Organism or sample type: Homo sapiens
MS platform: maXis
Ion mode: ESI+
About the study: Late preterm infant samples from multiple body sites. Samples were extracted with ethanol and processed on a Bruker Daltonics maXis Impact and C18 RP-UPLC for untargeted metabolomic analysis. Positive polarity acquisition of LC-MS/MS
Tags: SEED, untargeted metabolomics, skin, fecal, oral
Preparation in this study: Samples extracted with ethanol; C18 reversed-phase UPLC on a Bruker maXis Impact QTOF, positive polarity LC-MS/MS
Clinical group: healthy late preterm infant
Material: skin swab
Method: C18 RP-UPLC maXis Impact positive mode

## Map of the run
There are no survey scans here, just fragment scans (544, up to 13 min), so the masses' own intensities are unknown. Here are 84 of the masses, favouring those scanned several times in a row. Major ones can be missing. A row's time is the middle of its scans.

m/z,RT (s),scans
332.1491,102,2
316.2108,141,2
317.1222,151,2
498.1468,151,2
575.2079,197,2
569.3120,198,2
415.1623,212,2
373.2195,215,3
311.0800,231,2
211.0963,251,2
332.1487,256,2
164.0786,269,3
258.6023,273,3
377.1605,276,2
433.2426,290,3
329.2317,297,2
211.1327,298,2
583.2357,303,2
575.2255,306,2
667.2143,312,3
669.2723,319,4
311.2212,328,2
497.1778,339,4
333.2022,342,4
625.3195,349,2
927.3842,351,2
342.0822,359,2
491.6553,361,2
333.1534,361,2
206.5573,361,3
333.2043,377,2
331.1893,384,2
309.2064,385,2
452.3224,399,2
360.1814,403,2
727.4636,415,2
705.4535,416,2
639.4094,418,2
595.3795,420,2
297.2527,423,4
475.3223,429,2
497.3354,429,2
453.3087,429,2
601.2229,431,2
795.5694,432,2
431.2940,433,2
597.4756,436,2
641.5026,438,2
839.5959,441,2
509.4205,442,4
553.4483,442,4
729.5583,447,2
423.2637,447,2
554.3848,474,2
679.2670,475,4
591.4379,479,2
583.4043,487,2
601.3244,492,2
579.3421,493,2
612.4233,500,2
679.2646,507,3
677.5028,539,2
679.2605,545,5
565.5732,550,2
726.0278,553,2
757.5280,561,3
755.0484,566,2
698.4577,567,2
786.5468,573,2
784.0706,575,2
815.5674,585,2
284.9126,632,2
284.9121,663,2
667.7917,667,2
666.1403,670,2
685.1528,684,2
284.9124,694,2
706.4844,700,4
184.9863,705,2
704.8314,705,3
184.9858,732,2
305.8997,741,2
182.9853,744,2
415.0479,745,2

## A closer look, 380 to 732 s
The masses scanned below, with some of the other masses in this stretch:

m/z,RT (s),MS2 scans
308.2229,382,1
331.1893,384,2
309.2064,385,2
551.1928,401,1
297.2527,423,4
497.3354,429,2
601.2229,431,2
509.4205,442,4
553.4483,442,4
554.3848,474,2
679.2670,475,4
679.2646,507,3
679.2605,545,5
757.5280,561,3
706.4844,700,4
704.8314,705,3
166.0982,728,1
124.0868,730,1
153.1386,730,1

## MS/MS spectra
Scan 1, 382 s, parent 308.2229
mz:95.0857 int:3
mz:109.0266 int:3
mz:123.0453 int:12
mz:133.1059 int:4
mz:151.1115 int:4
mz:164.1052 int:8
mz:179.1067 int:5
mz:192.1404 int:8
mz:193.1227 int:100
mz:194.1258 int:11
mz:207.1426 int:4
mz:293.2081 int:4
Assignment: The ion is C18H30NO3+. Confidence 0.94.
Peak formulas, by exact mass:
- 123.0453 = C7H7O2+ loss of C11H23NO
- 151.1115 = C10H15O+ loss of C8H15NO2
- 179.1067 = C11H15O2+ loss of C7H15NO
- 192.1404 = C12H18NO+ loss of C6H12O2
- 193.1227 = C12H17O2+ loss of C6H13NO

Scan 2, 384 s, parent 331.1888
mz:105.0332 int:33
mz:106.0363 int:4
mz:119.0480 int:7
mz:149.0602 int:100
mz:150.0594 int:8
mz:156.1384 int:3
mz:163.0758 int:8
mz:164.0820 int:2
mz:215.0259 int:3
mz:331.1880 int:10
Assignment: [M+Na]+ of C18H28O4; best candidate, uncertain: 2-(2-heptoxyethoxy)ethyl benzoate, CCCCCCCOCCOCCOC(=O)c1ccccc1. Confidence 0.58.
Structure candidates for C18H28O4 [M+Na]+, most likely first:
- 0.58 2-(2-heptoxyethoxy)ethyl benzoate, CCCCCCCOCCOCCOC(=O)c1ccccc1
- 0.42 none of these
Peak formulas, by exact mass:
- 149.0602 = C9H9O2+ loss of C9H19NaO2
- 163.0758 = C10H11O2+ loss of C8H17NaO2
- 331.1880 = precursor

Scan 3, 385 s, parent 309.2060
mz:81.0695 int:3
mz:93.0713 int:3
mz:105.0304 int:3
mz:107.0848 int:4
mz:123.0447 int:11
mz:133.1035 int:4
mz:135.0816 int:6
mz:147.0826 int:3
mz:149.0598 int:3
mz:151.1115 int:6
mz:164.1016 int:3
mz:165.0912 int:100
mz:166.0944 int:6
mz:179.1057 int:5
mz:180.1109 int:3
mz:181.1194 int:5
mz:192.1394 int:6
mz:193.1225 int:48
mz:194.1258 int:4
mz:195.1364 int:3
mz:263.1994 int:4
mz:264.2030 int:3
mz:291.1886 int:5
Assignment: Elutes with scan 2, and together they fit one molecule, C18H28O4, as [M+Na]+ there and [M+H]+ here. The ion is then C18H29O4+.
Peak formulas, by exact mass:
- 107.0848 = C8H11+
- 123.0447 = C7H7O2+ loss of C11H22O2
- 135.0816 = C9H11O+ loss of C9H18O3
- 151.1115 = C10H15O+ loss of C8H14O3
- 165.0912 = C10H13O2+ loss of C8H16O2
- 179.1057 = C11H15O2+ loss of C7H14O2
- 193.1225 = C12H17O2+ loss of C6H12O2

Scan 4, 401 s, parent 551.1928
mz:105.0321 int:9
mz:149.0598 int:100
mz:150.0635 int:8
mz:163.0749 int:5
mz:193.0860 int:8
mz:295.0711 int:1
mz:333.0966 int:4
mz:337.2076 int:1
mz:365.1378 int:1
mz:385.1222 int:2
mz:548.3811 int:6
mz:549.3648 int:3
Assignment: C30H31O10+; most likely C30H30O10 as [M+H]+. No structure assigned. Confidence 0.96. Likely class: Benzene and substituted derivatives.
Structure candidates for C30H30O10 [M+H]+, most likely first:
- 0.22 O=C(OCCOCCOC(=O)c1ccccc1C(=O)OCCOCCOC(=O)c1ccccc1)c1ccccc1 (in silico)
- 0.78 none of these
Peak formulas, by exact mass:
- 105.0321 = C7H5O+
- 149.0598 = C9H9O2+
- 163.0749 = C10H11O2+
- 193.0860 = C11H13O3+
- 333.0966 = C17H17O7+

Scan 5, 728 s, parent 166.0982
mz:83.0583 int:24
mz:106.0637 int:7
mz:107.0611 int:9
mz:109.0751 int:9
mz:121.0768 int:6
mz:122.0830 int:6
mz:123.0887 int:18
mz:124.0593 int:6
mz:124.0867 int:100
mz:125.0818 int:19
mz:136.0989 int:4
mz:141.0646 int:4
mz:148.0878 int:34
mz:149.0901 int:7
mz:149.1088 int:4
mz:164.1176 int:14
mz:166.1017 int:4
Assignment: C8H12N3O+; most likely C8H11N3O as [M+H]+. No structure assigned. Confidence 0.95.
Peak formulas, by exact mass:
- 106.0637 = C7H8N+ loss of CH4N2O
- 107.0611 = C6H7N2+ loss of C2H5NO
- 109.0751 = C6H9N2+ loss of C2H3NO
- 121.0768 = C7H9N2+ loss of CH3NO
- 124.0867 = C6H10N3+ loss of C2H2O
- 148.0878 = C8H10N3+ loss of H2O

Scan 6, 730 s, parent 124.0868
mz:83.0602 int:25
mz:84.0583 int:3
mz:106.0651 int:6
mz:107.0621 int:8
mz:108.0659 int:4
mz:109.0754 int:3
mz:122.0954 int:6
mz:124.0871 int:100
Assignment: The ion is C6H10N3+. Confidence 0.96.
Peak formulas, by exact mass:
- 83.0602 = C4H7N2+ loss of C2H3N
- 107.0621 = C6H7N2+ loss of NH3
- 124.0871 = precursor

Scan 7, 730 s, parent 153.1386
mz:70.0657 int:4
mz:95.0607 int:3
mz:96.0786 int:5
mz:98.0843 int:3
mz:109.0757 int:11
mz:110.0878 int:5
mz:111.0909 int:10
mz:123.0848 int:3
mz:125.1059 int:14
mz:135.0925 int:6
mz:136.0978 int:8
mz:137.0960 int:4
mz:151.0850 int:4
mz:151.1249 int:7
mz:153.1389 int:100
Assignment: The ion is C9H17N2+. Confidence 1.00. Likely class: Azepanes.
Peak formulas, by exact mass:
- 70.0657 = C4H8N+ loss of C5H9N
- 95.0607 = C5H7N2+ loss of C4H10
- 109.0757 = C6H9N2+ loss of C3H8
- 111.0909 = C6H11N2+ loss of C3H6
- 125.1059 = C7H13N2+ loss of C2H4
- 153.1389 = precursor

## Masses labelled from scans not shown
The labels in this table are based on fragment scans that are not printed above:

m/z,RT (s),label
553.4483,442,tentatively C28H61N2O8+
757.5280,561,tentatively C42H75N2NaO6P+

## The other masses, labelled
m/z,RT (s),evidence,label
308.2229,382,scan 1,C18H30NO3+
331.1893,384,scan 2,"tentatively 2-(2-heptoxyethoxy)ethyl benzoate, C18H28O4 [M+Na]+, usually a lab contaminant"
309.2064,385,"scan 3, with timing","probably [M+H]+ of the molecule that gives 331.1893 (tentatively 2-(2-heptoxyethoxy)ethyl benzoate), usually a lab contaminant"
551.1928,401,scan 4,probably C30H30O10 [M+H]+
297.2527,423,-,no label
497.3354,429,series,"likely a PEG-type polymer or detergent, in a series with steps of C2H4O"
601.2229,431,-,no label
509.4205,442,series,"likely a PEG-type polymer or detergent, in a series with steps of C2H4O"
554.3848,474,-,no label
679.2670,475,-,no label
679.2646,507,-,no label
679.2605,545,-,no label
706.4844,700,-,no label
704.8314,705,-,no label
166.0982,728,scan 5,probably C8H11N3O [M+H]+
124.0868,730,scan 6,C6H10N3+
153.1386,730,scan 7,C9H17N2+

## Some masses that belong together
- At 384 s, 2 masses probably come from one molecule, tentatively 2-(2-heptoxyethoxy)ethyl benzoate (C18H28O4), usually a lab contaminant: 331.1893 [M+Na]+ and 309.2064 [M+H]+.